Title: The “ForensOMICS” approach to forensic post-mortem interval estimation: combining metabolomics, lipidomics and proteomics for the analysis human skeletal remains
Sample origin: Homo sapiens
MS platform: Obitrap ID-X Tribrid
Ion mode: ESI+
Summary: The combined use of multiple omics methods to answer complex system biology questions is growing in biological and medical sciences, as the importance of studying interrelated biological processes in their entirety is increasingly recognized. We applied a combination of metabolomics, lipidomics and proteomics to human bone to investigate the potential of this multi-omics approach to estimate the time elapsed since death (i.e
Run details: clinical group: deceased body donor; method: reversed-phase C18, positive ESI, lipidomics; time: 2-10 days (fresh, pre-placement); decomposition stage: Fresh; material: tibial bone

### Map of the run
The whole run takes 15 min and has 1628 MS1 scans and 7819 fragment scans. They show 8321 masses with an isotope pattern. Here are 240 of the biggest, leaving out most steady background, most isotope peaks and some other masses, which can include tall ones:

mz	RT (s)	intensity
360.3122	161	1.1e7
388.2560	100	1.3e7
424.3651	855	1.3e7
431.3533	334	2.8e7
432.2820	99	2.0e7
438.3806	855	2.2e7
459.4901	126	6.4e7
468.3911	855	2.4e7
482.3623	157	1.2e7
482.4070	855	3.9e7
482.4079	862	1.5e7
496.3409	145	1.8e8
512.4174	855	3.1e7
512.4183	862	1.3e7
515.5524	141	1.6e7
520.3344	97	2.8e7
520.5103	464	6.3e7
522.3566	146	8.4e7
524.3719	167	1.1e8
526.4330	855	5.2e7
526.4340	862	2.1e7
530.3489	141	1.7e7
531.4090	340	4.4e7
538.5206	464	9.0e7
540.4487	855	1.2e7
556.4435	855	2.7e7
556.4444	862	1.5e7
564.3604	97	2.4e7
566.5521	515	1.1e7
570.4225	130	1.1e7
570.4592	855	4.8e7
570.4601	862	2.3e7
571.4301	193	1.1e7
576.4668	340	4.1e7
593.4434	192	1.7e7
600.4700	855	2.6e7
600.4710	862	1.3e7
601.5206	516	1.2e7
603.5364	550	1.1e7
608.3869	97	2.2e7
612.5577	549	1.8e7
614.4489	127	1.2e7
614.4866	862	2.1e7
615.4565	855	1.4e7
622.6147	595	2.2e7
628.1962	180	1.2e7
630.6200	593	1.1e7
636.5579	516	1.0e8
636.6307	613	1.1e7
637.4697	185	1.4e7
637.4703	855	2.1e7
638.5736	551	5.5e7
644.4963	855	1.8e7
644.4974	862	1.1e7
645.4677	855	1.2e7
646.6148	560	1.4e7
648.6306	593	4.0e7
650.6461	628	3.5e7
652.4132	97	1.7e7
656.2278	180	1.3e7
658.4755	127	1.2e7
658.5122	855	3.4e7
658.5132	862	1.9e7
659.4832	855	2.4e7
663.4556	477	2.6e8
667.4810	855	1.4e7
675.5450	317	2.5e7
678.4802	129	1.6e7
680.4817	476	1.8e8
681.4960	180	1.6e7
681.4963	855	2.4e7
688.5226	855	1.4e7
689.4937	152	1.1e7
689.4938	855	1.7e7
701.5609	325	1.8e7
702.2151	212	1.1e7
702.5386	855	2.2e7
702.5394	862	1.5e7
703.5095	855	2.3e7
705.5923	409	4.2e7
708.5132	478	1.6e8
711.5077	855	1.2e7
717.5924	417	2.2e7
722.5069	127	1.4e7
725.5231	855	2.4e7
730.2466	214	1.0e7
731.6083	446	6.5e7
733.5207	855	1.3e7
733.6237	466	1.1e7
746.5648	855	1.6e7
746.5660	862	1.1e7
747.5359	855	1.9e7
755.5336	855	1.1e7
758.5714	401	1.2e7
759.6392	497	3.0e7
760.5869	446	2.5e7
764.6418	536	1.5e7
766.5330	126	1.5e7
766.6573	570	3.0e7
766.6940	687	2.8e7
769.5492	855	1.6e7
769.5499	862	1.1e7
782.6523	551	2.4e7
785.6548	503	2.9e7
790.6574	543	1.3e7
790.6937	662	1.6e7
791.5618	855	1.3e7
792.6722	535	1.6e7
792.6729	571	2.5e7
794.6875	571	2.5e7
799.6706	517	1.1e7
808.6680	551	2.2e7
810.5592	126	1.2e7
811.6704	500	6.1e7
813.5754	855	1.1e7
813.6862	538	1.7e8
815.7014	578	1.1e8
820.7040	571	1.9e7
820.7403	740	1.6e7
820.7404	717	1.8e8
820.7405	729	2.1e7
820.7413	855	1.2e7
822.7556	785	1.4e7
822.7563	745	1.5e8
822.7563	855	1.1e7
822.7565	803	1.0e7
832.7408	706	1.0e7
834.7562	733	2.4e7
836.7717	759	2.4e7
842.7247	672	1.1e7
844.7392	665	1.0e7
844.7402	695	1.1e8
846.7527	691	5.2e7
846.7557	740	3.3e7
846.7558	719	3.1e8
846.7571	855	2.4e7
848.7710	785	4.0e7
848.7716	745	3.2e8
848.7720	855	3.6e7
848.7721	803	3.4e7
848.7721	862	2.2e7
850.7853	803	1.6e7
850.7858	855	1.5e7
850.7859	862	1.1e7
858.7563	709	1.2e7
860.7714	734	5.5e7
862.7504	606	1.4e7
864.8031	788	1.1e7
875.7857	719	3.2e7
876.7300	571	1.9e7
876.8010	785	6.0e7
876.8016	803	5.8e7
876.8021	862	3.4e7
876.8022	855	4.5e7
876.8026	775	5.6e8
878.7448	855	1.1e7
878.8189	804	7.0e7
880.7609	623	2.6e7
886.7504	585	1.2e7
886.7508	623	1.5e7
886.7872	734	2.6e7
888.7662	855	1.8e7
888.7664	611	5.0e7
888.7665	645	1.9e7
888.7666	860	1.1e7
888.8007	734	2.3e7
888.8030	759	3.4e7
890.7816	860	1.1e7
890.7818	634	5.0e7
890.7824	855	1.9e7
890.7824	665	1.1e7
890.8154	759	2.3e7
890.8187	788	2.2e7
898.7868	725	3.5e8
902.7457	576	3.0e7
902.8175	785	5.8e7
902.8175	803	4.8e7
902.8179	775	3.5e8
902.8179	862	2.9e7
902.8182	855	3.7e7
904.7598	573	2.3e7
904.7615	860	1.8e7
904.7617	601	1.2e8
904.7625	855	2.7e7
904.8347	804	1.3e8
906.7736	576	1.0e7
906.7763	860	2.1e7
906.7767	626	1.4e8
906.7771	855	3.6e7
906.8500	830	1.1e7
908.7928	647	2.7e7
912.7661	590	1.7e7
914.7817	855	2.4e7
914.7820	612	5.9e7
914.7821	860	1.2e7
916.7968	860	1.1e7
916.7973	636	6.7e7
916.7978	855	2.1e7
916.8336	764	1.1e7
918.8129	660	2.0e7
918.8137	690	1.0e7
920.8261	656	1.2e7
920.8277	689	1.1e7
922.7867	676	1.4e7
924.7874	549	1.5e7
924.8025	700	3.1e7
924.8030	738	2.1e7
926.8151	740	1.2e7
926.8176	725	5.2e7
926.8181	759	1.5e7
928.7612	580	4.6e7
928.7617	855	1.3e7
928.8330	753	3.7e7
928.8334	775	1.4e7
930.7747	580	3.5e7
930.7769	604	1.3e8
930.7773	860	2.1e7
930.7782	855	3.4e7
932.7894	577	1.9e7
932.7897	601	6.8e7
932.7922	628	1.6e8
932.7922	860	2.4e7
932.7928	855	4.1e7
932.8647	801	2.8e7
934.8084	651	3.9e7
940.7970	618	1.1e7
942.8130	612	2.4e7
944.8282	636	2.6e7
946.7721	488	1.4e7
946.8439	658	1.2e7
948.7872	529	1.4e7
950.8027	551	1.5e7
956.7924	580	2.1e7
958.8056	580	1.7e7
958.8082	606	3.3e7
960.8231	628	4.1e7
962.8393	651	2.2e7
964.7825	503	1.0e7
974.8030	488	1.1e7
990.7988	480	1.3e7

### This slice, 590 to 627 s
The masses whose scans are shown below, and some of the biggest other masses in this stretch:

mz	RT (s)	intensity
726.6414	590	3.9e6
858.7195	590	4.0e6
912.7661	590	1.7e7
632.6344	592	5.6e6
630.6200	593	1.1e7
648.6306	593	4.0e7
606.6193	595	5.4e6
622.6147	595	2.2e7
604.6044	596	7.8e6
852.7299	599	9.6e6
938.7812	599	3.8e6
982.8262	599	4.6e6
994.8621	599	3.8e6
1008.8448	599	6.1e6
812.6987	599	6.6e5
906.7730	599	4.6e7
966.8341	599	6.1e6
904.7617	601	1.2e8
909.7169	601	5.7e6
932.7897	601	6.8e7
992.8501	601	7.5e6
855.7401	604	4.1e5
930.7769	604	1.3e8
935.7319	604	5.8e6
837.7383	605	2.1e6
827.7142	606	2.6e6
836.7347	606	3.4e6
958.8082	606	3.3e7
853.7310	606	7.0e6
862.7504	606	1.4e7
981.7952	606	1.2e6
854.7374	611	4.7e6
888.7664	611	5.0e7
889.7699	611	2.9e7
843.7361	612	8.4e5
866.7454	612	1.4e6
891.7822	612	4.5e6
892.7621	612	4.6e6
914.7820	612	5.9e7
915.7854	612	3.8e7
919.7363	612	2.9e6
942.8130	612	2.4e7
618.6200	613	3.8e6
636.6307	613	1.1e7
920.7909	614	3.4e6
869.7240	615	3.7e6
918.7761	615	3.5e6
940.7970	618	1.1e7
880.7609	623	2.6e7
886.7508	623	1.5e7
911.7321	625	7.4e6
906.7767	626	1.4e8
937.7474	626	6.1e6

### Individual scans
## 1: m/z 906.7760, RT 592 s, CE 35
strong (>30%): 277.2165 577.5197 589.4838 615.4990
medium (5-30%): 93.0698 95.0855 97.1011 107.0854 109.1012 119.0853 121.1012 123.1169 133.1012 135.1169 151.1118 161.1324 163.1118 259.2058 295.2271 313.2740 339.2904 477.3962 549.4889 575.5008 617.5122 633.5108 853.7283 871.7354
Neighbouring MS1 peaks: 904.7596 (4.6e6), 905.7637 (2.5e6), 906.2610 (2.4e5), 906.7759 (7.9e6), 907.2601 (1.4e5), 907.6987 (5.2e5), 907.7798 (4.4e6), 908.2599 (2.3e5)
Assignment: Ion formula probably C55H104NO8+.
Fragment ions: m/z 853.7283 C55H97O6+ (loss of 2 H2O + NH3); m/z 633.5108 C39H69O6+; m/z 617.5122 C39H69O5+; m/z 589.4838 C37H65O5+; m/z 577.5197 C37H69O4+; m/z 549.4889 C35H65O4+; m/z 339.2904 C21H39O3+; m/z 313.2740 C19H37O3+; m/z 295.2271 C18H31O3+; m/z 277.2165 C18H29O2+; m/z 259.2058 C18H27O+; m/z 163.1118 C11H15O+; m/z 161.1324 C12H17+; m/z 151.1118 C10H15O+; m/z 135.1169 C10H15+; m/z 123.1169 C9H15+; m/z 121.1012 C9H13+; m/z 119.0853 C9H11+; m/z 109.1012 C8H13+; m/z 107.0854 C8H11+; m/z 97.1011 C7H13+; m/z 95.0855 C7H11+; m/z 93.0698 C7H9+

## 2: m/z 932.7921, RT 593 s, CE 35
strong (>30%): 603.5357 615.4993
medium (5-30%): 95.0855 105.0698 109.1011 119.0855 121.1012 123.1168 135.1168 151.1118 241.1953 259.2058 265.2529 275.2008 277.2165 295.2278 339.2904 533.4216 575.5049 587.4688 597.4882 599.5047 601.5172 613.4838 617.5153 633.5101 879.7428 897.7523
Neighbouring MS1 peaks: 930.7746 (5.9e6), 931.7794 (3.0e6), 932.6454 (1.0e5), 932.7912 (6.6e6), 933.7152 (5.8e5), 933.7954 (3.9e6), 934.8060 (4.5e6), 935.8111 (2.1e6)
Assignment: Ion formula probably C57H106NO8+.
Fragment ions: m/z 897.7523 C57H101O7+ (loss of H2O + NH3); m/z 879.7428 C57H99O6+ (loss of 2 H2O + NH3); m/z 633.5101 C39H69O6+; m/z 617.5153 C39H69O5+; m/z 615.4993 C39H67O5+; m/z 603.5357 C39H71O4+; m/z 601.5172 C39H69O4+; m/z 599.5047 C39H67O4+; m/z 587.4688 C37H63O5+; m/z 575.5049 C37H67O4+; m/z 533.4216 C33H57O5+; m/z 339.2904 C21H39O3+; m/z 295.2278 C18H31O3+; m/z 277.2165 C18H29O2+; m/z 275.2008 C18H27O2+; m/z 265.2529 C18H33O+; m/z 259.2058 C18H27O+; m/z 241.1953 C18H25+; m/z 151.1118 C10H15O+; m/z 135.1168 C10H15+; m/z 123.1168 C9H15+; m/z 121.1012 C9H13+; m/z 119.0855 C9H11+; m/z 109.1011 C8H13+; m/z 105.0698 C8H9+; m/z 95.0855 C7H11+

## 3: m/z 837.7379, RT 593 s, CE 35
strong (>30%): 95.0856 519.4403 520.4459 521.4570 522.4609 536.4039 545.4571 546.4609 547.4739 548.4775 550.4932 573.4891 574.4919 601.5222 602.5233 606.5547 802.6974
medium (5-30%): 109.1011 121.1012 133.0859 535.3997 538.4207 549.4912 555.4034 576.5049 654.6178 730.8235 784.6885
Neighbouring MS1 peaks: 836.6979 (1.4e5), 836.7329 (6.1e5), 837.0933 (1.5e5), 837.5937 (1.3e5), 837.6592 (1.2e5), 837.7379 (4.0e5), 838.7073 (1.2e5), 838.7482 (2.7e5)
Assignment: Ion formula probably C51H98NO7+. The selected precursor is its M+1 isotope peak. The spectrum may be mixed.

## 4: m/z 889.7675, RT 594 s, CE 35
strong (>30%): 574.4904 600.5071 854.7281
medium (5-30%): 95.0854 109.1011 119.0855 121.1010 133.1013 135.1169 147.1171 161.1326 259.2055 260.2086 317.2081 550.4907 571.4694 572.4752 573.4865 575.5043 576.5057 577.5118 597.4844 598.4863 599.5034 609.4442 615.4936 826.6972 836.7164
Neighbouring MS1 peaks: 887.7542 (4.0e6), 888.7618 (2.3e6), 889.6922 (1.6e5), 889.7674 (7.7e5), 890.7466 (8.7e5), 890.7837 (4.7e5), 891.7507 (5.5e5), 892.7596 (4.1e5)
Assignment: Composition C55H102NO7+; not identified further. The selected precursor is its M+1 isotope peak.

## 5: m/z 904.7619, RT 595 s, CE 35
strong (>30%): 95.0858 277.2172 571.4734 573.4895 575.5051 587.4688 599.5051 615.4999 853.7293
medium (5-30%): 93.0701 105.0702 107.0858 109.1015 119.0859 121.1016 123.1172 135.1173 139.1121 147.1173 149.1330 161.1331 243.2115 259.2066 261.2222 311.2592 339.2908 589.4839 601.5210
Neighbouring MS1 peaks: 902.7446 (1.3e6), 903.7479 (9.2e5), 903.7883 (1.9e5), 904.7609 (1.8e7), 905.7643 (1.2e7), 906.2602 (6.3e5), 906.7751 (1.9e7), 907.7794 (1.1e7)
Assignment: Ion formula probably C55H102NO8+.
Fragment ions: m/z 615.4999 C39H67O5+; m/z 601.5210 C39H69O4+; m/z 599.5051 C39H67O4+; m/z 589.4839 C37H65O5+; m/z 587.4688 C37H63O5+; m/z 575.5051 C37H67O4+; m/z 573.4895 C37H65O4+; m/z 571.4734 C37H63O4+; m/z 339.2908 C21H39O3+; m/z 311.2592 C19H35O3+; m/z 277.2172 C18H29O2+; m/z 261.2222 C18H29O+; m/z 259.2066 C18H27O+; m/z 243.2115 C18H27+; m/z 161.1331 C12H17+; m/z 149.1330 C11H17+; m/z 147.1173 C11H15+; m/z 139.1121 C9H15O+; m/z 135.1173 C10H15+; m/z 123.1172 C9H15+; m/z 121.1016 C9H13+; m/z 119.0859 C9H11+; m/z 109.1015 C8H13+; m/z 107.0858 C8H11+; m/z 105.0702 C8H9+; m/z 95.0858 C7H11+; m/z 93.0701 C7H9+

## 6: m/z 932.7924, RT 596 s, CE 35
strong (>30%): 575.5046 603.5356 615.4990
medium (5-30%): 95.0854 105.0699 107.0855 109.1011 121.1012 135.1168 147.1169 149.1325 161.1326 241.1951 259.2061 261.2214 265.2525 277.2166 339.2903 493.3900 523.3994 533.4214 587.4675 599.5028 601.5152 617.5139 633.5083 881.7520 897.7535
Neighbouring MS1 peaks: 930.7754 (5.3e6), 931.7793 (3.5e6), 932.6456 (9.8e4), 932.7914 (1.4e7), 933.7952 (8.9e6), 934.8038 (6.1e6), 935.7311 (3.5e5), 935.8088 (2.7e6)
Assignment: Ion formula probably C57H106NO8+.
Fragment ions: m/z 897.7535 C57H101O7+ (loss of H2O + NH3); m/z 633.5083 C39H69O6+; m/z 617.5139 C39H69O5+; m/z 615.4990 C39H67O5+; m/z 603.5356 C39H71O4+; m/z 599.5028 C39H67O4+; m/z 587.4675 C37H63O5+; m/z 575.5046 C37H67O4+; m/z 533.4214 C33H57O5+; m/z 523.3994 C31H55O6+; m/z 493.3900 C30H53O5+; m/z 339.2903 C21H39O3+; m/z 277.2166 C18H29O2+; m/z 265.2525 C18H33O+; m/z 261.2214 C18H29O+; m/z 259.2061 C18H27O+; m/z 241.1951 C18H25+; m/z 161.1326 C12H17+; m/z 149.1325 C11H17+; m/z 147.1169 C11H15+; m/z 135.1168 C10H15+; m/z 121.1012 C9H13+; m/z 109.1011 C8H13+; m/z 107.0855 C8H11+; m/z 105.0699 C8H9+; m/z 95.0854 C7H11+

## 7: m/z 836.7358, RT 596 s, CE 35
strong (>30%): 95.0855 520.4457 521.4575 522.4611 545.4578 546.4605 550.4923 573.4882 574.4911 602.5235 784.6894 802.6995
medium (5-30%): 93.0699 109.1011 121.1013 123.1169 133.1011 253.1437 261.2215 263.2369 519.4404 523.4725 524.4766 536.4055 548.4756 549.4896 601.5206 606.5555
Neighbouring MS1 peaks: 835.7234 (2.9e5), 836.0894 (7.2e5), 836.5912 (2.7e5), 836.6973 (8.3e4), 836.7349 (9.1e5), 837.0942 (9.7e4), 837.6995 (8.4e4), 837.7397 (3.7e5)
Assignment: Composition C51H98NO7+; not identified further. The spectrum may be mixed.

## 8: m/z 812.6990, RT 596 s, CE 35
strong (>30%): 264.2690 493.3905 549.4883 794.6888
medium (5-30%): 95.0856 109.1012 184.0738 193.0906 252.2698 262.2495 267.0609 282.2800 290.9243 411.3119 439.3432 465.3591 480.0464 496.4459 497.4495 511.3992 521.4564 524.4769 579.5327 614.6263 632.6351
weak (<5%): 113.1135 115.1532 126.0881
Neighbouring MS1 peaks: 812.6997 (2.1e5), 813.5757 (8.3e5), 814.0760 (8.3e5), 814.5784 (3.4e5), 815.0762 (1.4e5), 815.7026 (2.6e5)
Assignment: [M+H]+ of HexCer 18:1;O2/24:0, C48H93NO8 (rule-based lipid annotation). Double-bond positions are not determined.
Fragment ions: m/z 794.6888 C48H92NO7+ (loss of H2O); m/z 632.6351 C42H82NO2+ (loss of C6H12O6); m/z 614.6263 C42H80NO+ (loss of C6H14O7); m/z 579.5327 C37H71O4+; m/z 549.4883 C35H65O4+; m/z 521.4564 C33H61O4+; m/z 511.3992 C30H55O6+; m/z 439.3432 C26H47O5+; m/z 411.3119 C24H43O5+; m/z 282.2800 C18H36NO+; m/z 264.2690 C18H34N+; m/z 109.1012 C8H13+; m/z 95.0856 C7H11+

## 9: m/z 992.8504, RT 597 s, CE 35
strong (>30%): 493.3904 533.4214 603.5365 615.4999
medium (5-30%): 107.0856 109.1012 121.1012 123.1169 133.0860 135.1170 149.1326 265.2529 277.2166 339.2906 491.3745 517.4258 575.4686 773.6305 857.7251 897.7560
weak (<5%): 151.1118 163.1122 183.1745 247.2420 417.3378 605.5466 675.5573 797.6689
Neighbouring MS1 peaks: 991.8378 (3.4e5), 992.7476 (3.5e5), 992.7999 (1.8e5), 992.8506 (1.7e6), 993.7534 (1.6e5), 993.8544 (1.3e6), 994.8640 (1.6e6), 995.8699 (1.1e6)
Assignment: Low-mass fragments fit 149.1326 C11H17+, 135.1170 C10H15+, 123.1169 C9H15+, 121.1012 C9H13+, 109.1012 C8H13+, 107.0856 C8H11+.

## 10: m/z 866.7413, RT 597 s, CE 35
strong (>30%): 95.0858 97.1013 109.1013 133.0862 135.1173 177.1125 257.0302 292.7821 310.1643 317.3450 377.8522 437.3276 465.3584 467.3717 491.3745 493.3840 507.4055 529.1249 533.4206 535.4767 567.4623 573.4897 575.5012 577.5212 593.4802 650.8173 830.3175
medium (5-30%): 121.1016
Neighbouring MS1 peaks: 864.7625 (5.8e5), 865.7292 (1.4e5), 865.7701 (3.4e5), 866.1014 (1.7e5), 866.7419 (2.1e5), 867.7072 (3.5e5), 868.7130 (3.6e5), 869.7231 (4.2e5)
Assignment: Low-mass fragments fit 135.1173 C10H15+, 121.1016 C9H13+, 109.1013 C8H13+, 97.1013 C7H13+, 95.0858 C7H11+.

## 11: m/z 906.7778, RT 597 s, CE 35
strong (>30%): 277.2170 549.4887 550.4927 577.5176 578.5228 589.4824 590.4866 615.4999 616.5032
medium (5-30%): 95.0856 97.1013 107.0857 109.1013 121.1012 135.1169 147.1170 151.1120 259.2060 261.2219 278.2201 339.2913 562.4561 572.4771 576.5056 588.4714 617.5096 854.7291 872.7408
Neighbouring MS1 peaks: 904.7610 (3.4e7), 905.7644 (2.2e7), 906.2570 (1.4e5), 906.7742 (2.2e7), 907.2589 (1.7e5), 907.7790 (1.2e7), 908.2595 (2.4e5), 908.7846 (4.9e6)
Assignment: Composition C55H104NO8+; not identified further.

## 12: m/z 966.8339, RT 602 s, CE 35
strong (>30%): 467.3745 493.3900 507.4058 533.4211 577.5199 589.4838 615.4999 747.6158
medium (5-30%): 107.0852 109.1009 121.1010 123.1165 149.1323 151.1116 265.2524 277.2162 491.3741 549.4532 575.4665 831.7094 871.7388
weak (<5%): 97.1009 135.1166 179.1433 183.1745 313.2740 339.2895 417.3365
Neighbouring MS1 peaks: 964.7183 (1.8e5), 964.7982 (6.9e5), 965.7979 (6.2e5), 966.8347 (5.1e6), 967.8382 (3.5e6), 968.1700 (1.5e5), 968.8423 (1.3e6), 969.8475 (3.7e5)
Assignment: Low-mass fragments fit 151.1116 C10H15O+, 149.1323 C11H17+, 123.1165 C9H15+, 121.1010 C9H13+, 109.1009 C8H13+, 107.0852 C8H11+.

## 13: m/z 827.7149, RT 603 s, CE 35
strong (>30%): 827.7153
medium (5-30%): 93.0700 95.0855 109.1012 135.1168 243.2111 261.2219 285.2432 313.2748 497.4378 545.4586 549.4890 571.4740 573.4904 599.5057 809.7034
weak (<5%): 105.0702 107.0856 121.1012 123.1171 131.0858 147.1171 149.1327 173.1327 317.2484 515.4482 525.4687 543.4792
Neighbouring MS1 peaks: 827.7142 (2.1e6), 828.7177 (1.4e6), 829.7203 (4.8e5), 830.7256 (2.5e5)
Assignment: Likely formula C53H94O6 ([M+H]+, ion C53H95O6+). Confidence 0.96. Likely class: Glycerolipids.
Fragment ions: m/z 827.7153 C53H95O6+ precursor; m/z 809.7034 C53H93O5+ (loss of H2O); m/z 599.5057 C39H67O4+; m/z 573.4904 C37H65O4+; m/z 571.4740 C37H63O4+; m/z 549.4890 C35H65O4+; m/z 545.4586 C35H61O4+; m/z 543.4792 C36H63O3+; m/z 525.4687 C36H61O2+; m/z 515.4482 C34H59O3+; m/z 317.2484 C21H33O2+; m/z 313.2748 C19H37O3+; m/z 285.2432 C17H33O3+; m/z 261.2219 C18H29O+; m/z 243.2111 C18H27+; m/z 173.1327 C13H17+; m/z 149.1327 C11H17+; m/z 147.1171 C11H15+; m/z 135.1168 C10H15+; m/z 131.0858 C10H11+; m/z 123.1171 C9H15+; m/z 121.1012 C9H13+; m/z 109.1012 C8H13+; m/z 107.0856 C8H11+; m/z 105.0702 C8H9+; m/z 95.0855 C7H11+; m/z 93.0700 C7H9+

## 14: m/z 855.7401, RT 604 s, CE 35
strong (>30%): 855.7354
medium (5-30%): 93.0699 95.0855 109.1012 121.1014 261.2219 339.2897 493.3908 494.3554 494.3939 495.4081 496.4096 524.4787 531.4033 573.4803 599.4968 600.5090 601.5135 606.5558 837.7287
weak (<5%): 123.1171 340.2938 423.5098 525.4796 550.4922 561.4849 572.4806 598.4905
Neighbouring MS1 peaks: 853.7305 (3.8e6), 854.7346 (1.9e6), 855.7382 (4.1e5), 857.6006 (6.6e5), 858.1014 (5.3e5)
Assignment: Ion formula probably C55H97O6+. The selected precursor is its M+2 isotope peak.

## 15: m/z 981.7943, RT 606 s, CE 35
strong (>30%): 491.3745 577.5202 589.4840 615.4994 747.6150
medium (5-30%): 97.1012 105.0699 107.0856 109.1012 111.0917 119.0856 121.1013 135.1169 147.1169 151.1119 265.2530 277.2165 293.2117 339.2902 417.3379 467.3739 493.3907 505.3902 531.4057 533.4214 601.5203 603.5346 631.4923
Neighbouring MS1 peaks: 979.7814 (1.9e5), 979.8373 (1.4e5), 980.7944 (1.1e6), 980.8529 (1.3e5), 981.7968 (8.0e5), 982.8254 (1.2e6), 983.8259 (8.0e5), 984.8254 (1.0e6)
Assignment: Low-mass fragments fit 151.1119 C10H15O+, 147.1169 C11H15+, 135.1169 C10H15+, 121.1013 C9H13+, 119.0856 C9H11+, 111.0917 C6H11N2+, 109.1012 C8H13+, 107.0856 C8H11+, 105.0699 C8H9+, 97.1012 C7H13+.

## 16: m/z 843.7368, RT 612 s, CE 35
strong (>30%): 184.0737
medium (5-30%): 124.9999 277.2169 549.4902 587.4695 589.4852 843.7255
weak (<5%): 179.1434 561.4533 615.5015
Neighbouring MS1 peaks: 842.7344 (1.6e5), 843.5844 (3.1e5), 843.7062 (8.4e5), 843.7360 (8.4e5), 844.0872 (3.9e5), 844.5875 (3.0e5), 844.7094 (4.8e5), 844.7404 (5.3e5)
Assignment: [M+H]+ of SM 44:1;O2, C49H99N2O6P. Confidence 0.97.
Fragment ions: m/z 843.7255 C49H100N2O6P+ precursor; m/z 277.2169 C18H29O2+; m/z 184.0737 C5H15NO4P+; m/z 124.9999 C2H6O4P+

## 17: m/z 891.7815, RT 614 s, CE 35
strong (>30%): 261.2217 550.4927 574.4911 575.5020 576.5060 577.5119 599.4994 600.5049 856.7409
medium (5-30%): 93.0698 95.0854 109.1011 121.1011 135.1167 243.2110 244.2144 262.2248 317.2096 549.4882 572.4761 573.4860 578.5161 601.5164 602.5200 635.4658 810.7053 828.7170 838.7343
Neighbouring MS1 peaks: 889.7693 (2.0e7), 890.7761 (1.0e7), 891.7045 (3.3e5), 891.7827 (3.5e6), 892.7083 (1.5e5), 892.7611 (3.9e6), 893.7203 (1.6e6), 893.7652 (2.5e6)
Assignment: Ion formula probably C55H104NO7+. The selected precursor is its M+1 isotope peak.

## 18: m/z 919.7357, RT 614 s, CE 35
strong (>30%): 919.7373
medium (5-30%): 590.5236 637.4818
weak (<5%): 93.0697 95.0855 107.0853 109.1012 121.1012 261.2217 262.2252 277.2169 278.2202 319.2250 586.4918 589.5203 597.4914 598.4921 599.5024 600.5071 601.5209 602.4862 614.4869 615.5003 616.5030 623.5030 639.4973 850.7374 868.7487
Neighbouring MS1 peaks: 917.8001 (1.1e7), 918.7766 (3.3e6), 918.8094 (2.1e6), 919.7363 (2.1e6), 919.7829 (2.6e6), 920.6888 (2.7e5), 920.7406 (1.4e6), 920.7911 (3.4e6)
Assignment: Ion formula probably C57H100NaO7+. The spectrum may be mixed.
Fragment ions: m/z 919.7373 C57H100NaO7+ precursor; m/z 868.7487 C56H100O6+•; m/z 850.7374 C54H99NaO5+•; m/z 615.5003 C39H67O5+; m/z 614.4869 C37H67NaO5+•; m/z 601.5209 C39H69O4+; m/z 598.4921 C37H67NaO4+•; m/z 589.5203 C38H69O4+; m/z 319.2250 C18H32NaO3+; m/z 277.2169 C18H29O2+; m/z 261.2217 C18H29O+; m/z 121.1012 C9H13+; m/z 109.1012 C8H13+; m/z 107.0853 C8H11+; m/z 95.0855 C7H11+; m/z 93.0697 C7H9+

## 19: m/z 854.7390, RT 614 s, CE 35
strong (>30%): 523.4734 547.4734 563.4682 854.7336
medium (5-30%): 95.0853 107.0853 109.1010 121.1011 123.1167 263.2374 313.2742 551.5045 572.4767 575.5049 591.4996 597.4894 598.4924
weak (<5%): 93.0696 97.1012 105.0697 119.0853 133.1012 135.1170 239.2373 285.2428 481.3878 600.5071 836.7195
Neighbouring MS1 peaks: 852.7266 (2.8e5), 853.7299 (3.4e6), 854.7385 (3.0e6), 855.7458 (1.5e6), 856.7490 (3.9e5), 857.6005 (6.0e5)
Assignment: Low-mass fragments fit 123.1167 C9H15+, 121.1011 C9H13+, 109.1010 C8H13+, 107.0853 C8H11+, 95.0853 C7H11+.

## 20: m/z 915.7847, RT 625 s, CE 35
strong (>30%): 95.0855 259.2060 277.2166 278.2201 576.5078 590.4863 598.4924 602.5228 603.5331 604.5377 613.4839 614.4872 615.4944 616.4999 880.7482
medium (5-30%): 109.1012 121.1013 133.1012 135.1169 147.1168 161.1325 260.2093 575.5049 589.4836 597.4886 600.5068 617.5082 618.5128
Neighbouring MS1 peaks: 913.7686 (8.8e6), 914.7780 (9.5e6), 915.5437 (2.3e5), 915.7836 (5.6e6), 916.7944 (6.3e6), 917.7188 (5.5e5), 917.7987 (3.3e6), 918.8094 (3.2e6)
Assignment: Ion formula probably C57H104NO7+. The selected precursor is its M+1 isotope peak.

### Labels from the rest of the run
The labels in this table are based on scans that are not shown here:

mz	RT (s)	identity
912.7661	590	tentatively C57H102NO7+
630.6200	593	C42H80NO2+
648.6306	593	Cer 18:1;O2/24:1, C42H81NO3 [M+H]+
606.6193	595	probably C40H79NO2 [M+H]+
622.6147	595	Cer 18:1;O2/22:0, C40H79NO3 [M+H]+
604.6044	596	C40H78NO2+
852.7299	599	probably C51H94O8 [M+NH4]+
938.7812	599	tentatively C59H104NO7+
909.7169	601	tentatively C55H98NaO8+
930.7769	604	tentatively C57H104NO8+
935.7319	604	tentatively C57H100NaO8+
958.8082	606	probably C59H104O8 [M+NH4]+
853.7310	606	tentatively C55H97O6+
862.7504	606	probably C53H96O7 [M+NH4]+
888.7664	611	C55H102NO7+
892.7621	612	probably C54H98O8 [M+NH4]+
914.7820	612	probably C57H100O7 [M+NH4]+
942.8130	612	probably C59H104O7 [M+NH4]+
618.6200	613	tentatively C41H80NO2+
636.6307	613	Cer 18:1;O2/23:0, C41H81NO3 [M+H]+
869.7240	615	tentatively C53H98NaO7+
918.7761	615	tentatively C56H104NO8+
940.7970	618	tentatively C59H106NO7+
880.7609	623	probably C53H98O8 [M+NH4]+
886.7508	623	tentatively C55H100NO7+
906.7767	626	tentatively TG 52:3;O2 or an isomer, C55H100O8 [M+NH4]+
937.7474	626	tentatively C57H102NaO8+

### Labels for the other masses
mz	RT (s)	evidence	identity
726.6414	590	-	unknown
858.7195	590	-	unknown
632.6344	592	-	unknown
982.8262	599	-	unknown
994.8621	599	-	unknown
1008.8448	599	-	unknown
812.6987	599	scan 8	HexCer 18:1;O2/24:0, C48H93NO8 [M+H]+
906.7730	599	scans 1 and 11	tentatively C55H104NO8+
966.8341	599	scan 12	unknown
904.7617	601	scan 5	tentatively C55H102NO8+
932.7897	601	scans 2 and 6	tentatively C57H106NO8+
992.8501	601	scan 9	unknown
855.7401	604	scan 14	perhaps an isotope peak of C55H97O6+
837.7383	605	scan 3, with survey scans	probably an isotope peak of 836.7347
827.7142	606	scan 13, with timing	probably [M+H-H2O]+ of the molecule that gives 862.7504 (C53H96O7)
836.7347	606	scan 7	probably C51H98NO7+ (the spectrum may be mixed)
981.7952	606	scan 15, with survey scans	probably an isotope peak of 980.7926
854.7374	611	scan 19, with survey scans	probably an isotope peak of 853.7310
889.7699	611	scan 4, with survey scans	probably an isotope peak of 888.7664
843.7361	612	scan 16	SM 44:1;O2, C49H99N2O6P [M+H]+
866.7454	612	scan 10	unknown
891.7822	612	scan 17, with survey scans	probably an isotope peak of 888.7664
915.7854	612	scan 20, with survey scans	probably an isotope peak of 914.7820
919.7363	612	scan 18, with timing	probably [M+Na]+ of the molecule that gives 914.7820 (C57H100O7)
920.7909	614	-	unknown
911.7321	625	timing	probably [M+Na]+ of the molecule that gives 906.7767 (tentatively TG 52:3;O2 or an isomer)

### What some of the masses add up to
- At 606 s, 2 masses probably come from one molecule, C53H96O7: 862.7504 [M+NH4]+ and 827.7142 [M+H-H2O]+.
- At 612 s, 2 masses probably come from one molecule, C57H100O7: 914.7820 [M+NH4]+ and 919.7363 [M+Na]+.
- At 626 s, 2 masses probably come from one molecule, tentatively TG 52:3;O2 or an isomer (C55H100O8): 906.7767 [M+NH4]+ and 911.7321 [M+Na]+.